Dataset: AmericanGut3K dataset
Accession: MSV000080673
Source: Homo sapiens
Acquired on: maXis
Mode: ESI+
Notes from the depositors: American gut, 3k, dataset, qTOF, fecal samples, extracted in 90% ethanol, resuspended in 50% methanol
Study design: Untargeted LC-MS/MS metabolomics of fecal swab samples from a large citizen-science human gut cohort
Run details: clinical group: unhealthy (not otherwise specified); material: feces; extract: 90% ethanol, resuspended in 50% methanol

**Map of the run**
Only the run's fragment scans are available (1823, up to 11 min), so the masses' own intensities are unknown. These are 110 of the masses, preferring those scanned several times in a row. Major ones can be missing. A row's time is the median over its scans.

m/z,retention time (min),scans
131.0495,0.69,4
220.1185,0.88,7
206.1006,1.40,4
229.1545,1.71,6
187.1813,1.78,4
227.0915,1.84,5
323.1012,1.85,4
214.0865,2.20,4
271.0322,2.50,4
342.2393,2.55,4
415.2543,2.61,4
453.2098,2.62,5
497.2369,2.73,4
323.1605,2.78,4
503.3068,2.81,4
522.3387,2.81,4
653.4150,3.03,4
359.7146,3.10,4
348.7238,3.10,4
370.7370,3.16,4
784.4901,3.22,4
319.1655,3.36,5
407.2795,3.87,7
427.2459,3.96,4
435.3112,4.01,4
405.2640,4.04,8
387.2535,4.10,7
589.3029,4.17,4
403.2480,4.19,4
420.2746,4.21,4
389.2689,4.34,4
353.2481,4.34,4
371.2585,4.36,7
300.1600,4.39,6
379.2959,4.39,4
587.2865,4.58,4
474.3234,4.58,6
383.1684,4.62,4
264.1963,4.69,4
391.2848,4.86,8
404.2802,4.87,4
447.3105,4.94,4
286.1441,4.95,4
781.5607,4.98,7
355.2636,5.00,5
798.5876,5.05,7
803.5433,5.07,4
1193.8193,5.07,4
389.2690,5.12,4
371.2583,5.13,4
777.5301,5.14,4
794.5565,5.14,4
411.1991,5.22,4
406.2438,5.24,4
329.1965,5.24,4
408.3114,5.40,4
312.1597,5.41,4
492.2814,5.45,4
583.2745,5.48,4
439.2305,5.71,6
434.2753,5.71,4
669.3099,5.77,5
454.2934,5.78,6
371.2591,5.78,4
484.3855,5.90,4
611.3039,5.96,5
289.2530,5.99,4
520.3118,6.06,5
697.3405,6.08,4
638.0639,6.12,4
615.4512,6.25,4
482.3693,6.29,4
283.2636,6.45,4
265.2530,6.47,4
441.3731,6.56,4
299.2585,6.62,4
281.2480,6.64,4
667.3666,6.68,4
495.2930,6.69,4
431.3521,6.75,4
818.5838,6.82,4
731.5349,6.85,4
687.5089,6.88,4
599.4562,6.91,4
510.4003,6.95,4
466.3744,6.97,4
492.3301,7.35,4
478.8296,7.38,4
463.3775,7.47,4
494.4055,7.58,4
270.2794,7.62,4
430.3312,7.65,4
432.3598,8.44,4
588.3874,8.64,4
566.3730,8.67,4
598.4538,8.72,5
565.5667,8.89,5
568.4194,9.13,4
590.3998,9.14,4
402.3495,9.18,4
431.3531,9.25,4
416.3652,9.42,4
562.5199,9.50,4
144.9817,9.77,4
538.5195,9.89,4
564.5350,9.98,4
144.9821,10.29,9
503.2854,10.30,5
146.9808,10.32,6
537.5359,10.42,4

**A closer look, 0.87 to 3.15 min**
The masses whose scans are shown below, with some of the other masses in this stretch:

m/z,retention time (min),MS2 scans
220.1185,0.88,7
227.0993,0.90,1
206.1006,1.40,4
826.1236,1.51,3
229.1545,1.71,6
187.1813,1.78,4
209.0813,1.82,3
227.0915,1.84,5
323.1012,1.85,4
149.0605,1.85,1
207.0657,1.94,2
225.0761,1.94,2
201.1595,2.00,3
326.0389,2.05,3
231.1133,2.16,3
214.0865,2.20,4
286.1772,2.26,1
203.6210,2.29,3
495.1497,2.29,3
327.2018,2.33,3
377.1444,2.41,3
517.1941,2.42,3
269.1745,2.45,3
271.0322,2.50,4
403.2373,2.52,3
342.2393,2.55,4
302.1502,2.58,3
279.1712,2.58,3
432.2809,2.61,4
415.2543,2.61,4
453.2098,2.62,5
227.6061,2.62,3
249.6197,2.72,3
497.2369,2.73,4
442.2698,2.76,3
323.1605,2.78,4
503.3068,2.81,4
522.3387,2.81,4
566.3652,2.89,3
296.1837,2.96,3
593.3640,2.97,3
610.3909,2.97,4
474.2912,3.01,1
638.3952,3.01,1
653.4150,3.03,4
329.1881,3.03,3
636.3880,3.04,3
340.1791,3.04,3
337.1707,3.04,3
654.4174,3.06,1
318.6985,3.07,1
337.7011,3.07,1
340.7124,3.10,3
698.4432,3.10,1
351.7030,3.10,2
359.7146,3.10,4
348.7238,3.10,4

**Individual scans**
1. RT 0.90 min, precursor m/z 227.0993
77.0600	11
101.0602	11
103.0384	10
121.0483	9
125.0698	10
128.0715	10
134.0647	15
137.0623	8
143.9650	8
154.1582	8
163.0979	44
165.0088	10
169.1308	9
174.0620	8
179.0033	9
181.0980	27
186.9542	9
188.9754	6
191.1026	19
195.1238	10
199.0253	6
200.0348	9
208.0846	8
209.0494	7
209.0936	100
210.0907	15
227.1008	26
Low-mass fragments fit 128.0715 C6H10NO2+, 101.0602 C5H9O2+, 77.0600 C3H9O2+.

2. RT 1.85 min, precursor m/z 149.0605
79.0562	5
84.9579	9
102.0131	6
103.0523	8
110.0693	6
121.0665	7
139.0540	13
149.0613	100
Ion formula C9H9O2+; adduct and structure open. May be an in-source fragment.

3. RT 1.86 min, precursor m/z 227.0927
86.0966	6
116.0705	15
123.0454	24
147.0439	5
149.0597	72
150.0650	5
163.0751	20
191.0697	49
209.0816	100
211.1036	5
Losses from the precursor: H2O to 209.0816. Low-mass fragments fit 86.0966 C5H12N+.

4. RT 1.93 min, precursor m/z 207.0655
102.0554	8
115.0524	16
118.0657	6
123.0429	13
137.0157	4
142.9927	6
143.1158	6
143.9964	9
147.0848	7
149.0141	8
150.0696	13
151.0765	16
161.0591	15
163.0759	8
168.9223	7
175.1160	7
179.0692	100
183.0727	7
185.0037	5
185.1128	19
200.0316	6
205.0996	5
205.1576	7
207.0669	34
Ion formula C11H11O4+; adduct and structure open. Another ion of the same compound would help confirm this.

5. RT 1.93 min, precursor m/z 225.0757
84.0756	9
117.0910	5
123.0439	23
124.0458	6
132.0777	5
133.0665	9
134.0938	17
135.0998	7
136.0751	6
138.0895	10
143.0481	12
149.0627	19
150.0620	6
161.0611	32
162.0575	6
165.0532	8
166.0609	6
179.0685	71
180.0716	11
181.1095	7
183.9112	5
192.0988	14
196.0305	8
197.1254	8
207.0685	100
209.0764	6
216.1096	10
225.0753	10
C11H13O5+; most likely C11H12O5 as [M+H]+. No structure assigned.

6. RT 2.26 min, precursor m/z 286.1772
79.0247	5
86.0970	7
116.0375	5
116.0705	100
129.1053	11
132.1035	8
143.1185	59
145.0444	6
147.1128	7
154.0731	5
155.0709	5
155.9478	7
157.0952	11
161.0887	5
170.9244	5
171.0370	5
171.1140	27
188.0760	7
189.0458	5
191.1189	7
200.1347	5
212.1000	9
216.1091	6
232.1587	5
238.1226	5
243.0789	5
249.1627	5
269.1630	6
C13H24N3O4+; most likely C13H23N3O4 as [M+H]+. No structure assigned. (p = 0.85). Class: Carboxylic acids and derivatives. A better scan would help confirm this.
Peak assignments: 191.1189: C11H15N2O+; 171.1140: C8H15N2O2+; 155.0709: C8H11O3+; 147.1128: C6H15N2O2+; 143.1185: C7H15N2O+; 116.0705: C5H10NO2+; 86.0970: C5H12N+
Possible structures for C13H23N3O4 [M+H]+ (probability): Gly-Leu-Pro, CC(C)CC(NC(=O)CN)C(=O)N1CCCC1C(=O)O, p=0.21; Gly-Ile-Pro, CCC(C)C(NC(=O)CN)C(=O)N1CCCC1C(=O)O, p=0.09; CC(C)CC(N)C(=O)NCC(=O)N1CCCC1C(=O)O, p=0.04; other, p=0.66

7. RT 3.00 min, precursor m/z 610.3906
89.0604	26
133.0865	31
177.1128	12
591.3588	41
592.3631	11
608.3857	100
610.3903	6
Low-mass fragments fit 133.0865 C6H13O3+, 89.0604 C4H9O2+. Possible markers: 133.0865 (polyethylene glycol unit), 89.0604 (polyethylene glycol unit).

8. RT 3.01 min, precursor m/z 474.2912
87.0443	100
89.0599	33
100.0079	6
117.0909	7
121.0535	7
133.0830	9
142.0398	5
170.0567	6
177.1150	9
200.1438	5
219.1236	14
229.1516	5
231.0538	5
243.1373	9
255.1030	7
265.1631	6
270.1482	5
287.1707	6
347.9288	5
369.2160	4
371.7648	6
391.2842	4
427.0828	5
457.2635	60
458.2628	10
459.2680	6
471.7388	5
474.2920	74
Tentative composition C20H44NO11+. Another ion of the same compound would help confirm this. (p = 0.77).
Peak assignments: 474.2920: C20H44NO11+ (precursor); 255.1030: C16H15O3+; 219.1236: C10H19O5+; 200.1438: C14H18N+; 117.0909: C6H13O2+; 89.0599: C4H9O2+; 87.0443: C4H7O2+

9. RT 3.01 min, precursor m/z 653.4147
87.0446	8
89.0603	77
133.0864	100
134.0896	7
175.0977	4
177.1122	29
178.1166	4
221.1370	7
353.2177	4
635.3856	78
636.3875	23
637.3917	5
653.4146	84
Low-mass fragments fit 133.0864 C6H13O3+, 89.0603 C4H9O2+, 87.0446 C4H7O2+. Possible markers: 133.0864 (polyethylene glycol unit), 89.0603 (polyethylene glycol unit).

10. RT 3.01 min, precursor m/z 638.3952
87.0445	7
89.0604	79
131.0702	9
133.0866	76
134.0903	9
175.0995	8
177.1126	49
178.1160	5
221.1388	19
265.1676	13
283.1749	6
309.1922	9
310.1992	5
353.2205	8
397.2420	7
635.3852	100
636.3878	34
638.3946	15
C27H60NO15+; most likely C27H56O15 as [M+NH4]+. No structure assigned. (p = 0.89). Class: Organooxygen compounds.
Peak assignments: 309.1922: C14H29O7+; 265.1676: C15H23NO3+•; 221.1388: C10H21O5+; 177.1126: C8H17O4+; 133.0866: C6H13O3+; 131.0702: C6H11O3+; 89.0604: C4H9O2+; 87.0445: C4H7O2+
Possible structures for C27H56O15 [M+NH4]+ (probability): OCCOCCOCCOCCOCCOCCOCCOCCOCCOCCOCCOCCOCCOCO (in silico), p=0.06; OCCOCCOCCOCCOCCOCCOCCOCCOCCOCCOCCOCCOCC(O)CO (in silico), p=0.05; other, p=0.89

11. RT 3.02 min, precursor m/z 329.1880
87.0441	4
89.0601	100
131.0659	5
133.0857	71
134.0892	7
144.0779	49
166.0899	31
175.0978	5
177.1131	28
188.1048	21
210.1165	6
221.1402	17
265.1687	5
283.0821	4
Ranked ion formulas (unconfirmed): C17H30O4P+, score 0.17. Low-mass fragments fit 89.0601 C4H9O2+. Possible markers: 89.0601 (polyethylene glycol unit).

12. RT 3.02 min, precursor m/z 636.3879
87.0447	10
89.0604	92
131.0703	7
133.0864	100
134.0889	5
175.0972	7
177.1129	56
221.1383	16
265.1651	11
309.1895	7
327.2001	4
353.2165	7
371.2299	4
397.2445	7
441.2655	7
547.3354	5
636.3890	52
Low-mass fragments fit 133.0864 C6H13O3+, 131.0703 C6H11O3+, 89.0604 C4H9O2+, 87.0447 C4H7O2+. Possible markers: 133.0864 (polyethylene glycol unit), 89.0604 (polyethylene glycol unit).

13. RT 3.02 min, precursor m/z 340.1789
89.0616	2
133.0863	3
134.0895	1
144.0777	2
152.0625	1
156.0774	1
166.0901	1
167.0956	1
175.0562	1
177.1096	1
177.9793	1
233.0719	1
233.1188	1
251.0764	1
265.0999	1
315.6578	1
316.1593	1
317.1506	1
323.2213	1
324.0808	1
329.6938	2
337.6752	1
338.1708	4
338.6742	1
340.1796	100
Low-mass fragments fit 156.0774 C6H10N3O2+, 133.0863 C6H13O3+. Possible markers: 133.0863 (polyethylene glycol unit).

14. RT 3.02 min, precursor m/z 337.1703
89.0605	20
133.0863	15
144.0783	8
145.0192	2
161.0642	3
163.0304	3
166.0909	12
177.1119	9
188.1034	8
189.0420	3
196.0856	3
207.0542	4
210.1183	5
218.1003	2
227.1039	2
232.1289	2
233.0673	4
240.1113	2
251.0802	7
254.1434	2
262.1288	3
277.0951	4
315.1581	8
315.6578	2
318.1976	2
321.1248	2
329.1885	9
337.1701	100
Low-mass fragments fit 133.0863 C6H13O3+, 89.0605 C4H9O2+. Possible markers: 133.0863 (polyethylene glycol unit), 89.0605 (polyethylene glycol unit).

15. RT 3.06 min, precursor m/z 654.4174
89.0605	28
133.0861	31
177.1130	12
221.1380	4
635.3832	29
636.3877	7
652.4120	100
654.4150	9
[M+NH4]+ of C28H58O15; best candidate, uncertain: HO-PEG14-OH, OCCOCCOCCOCCOCCOCCOCCOCCOCCOCCOCCOCCOCCOCCO. What was isolated is the M+2 isotope of that ion. (p = 0.56)

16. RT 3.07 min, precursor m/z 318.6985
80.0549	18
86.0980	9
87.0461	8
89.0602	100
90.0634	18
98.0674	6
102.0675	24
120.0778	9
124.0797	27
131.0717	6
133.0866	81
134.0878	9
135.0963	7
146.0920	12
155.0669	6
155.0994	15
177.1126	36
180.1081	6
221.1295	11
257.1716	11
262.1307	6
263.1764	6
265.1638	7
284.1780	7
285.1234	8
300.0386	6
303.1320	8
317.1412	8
Low-mass fragments fit 89.0602 C4H9O2+. Possible markers: 89.0602 (polyethylene glycol unit).

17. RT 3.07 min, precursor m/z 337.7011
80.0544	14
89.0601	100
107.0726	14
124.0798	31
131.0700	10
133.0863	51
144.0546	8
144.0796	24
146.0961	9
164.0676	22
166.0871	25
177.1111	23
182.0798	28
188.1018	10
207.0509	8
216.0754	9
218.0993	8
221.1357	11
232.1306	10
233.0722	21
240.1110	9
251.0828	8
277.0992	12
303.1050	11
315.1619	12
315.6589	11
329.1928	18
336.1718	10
Low-mass fragments fit 133.0863 C6H13O3+, 89.0601 C4H9O2+. Possible markers: 133.0863 (polyethylene glycol unit), 89.0601 (polyethylene glycol unit).

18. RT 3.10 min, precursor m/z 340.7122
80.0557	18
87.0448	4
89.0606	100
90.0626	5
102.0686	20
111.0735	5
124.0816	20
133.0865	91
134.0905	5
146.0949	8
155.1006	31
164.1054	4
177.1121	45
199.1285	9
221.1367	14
Low-mass fragments fit 133.0865 C6H13O3+, 89.0606 C4H9O2+. Possible markers: 133.0865 (polyethylene glycol unit), 89.0606 (polyethylene glycol unit).

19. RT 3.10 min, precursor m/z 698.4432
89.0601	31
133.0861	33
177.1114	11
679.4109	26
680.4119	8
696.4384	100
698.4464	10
[M+NH4]+ of C30H62O16, probably HO-PEG15-OH, OCCOCCOCCOCCOCCOCCOCCOCCOCCOCCOCCOCCOCCOCCOCCO. What was isolated is the M+2 isotope of that ion. (p = 0.70)

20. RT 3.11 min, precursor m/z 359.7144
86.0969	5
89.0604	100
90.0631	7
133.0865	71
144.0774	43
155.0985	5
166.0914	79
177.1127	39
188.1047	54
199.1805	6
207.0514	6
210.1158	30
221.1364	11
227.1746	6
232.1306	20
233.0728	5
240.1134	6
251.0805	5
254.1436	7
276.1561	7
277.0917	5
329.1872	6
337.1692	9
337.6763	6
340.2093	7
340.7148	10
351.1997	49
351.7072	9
Low-mass fragments fit 144.0774 C5H10N3O2+, 133.0865 C6H13O3+, 89.0604 C4H9O2+. Possible markers: 133.0865 (polyethylene glycol unit), 89.0604 (polyethylene glycol unit).

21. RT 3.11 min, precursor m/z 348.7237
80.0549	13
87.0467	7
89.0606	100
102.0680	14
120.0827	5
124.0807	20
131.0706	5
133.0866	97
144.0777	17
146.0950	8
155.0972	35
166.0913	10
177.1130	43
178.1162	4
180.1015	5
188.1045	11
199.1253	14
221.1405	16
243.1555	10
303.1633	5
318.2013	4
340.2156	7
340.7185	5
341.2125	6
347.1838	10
Low-mass fragments fit 133.0866 C6H13O3+, 131.0706 C6H11O3+. Possible markers: 133.0866 (polyethylene glycol unit).

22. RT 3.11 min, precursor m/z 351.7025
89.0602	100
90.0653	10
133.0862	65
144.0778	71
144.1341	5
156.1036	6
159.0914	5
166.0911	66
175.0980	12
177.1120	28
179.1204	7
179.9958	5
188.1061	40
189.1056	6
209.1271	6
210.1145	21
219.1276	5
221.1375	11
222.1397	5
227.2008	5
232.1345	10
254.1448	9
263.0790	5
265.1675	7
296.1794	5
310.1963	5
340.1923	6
Low-mass fragments fit 133.0862 C6H13O3+, 89.0602 C4H9O2+. Possible markers: 133.0862 (polyethylene glycol unit), 89.0602 (polyethylene glycol unit).

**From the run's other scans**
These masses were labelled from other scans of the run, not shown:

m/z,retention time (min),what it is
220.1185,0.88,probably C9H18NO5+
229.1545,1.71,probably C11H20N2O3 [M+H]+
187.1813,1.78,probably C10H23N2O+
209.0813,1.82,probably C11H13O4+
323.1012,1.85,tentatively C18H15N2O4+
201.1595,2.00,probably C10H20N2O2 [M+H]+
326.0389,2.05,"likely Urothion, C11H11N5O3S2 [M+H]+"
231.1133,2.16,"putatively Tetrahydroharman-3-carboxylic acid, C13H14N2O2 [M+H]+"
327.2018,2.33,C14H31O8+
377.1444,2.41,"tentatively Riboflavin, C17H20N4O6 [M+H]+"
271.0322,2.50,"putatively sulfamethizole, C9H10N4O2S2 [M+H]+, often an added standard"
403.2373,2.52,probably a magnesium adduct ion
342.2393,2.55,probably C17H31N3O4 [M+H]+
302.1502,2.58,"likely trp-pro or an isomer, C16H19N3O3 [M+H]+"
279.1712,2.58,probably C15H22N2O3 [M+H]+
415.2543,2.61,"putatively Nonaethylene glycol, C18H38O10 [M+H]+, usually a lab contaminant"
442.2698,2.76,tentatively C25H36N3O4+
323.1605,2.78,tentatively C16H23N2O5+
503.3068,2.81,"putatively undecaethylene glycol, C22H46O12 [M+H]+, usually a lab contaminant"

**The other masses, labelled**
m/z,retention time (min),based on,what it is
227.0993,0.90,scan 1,unknown
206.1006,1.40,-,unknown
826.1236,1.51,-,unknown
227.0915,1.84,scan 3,unknown
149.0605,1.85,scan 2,probably C9H9O2+
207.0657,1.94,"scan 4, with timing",probably [M+H-H2O]+ of the molecule that gives 225.0761 (C11H12O5)
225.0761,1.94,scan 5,probably C11H12O5 [M+H]+
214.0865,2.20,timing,probably [M+H-NH3]+ of the molecule that gives 231.1133 (putatively Tetrahydroharman-3-carboxylic acid)
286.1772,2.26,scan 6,probably C13H23N3O4 [M+H]+
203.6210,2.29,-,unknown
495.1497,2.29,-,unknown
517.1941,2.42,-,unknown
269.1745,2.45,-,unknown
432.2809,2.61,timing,"probably [M+NH4]+ of the molecule that gives 415.2543 (putatively Nonaethylene glycol), usually a lab contaminant"
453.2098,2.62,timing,"probably [M+K]+ of the molecule that gives 415.2543 (putatively Nonaethylene glycol), usually a lab contaminant"
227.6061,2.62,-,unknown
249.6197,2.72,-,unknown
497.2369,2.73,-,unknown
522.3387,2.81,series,"probably an ethoxylated polymer, in a series with steps of C2H4O"
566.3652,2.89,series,"probably an ethoxylated polymer, in a series with steps of C2H4O"
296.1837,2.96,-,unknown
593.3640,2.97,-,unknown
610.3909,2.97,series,"probably an ethoxylated polymer, in a series with steps of C2H4O"
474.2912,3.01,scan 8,tentatively C20H44NO11+
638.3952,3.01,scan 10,probably C27H56O15 [M+NH4]+
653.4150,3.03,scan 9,unknown
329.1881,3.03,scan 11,unknown
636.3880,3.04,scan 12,unknown
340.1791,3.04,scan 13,unknown
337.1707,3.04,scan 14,unknown
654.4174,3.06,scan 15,"perhaps an isotope peak of C28H62NO15+, in a PEG-type series, so probably a contaminant"
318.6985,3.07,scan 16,unknown
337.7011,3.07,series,"probably an ethoxylated polymer, in a series with steps of C2H4O"
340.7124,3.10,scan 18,unknown
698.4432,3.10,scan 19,"perhaps an isotope peak of C30H66NO16+, in a PEG-type series, so probably a contaminant"
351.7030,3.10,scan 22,unknown
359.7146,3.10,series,"probably an ethoxylated polymer, in a series with steps of C2H4O"
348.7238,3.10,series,"probably an ethoxylated polymer, in a series with steps of C2H4O"

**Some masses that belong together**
- At 1.94 min, 2 masses probably come from one molecule, C11H12O5: 225.0761 [M+H]+ and 207.0657 [M+H-H2O]+.
- At 2.16 min, 2 masses probably come from one molecule, putatively Tetrahydroharman-3-carboxylic acid (C13H14N2O2): 231.1133 [M+H]+ and 214.0865 [M+H-NH3]+.
- At 2.61 min, 3 masses probably come from one molecule, putatively Nonaethylene glycol (C18H38O10), usually a lab contaminant: 415.2543 [M+H]+, 432.2809 [M+NH4]+ and 453.2098 [M+K]+.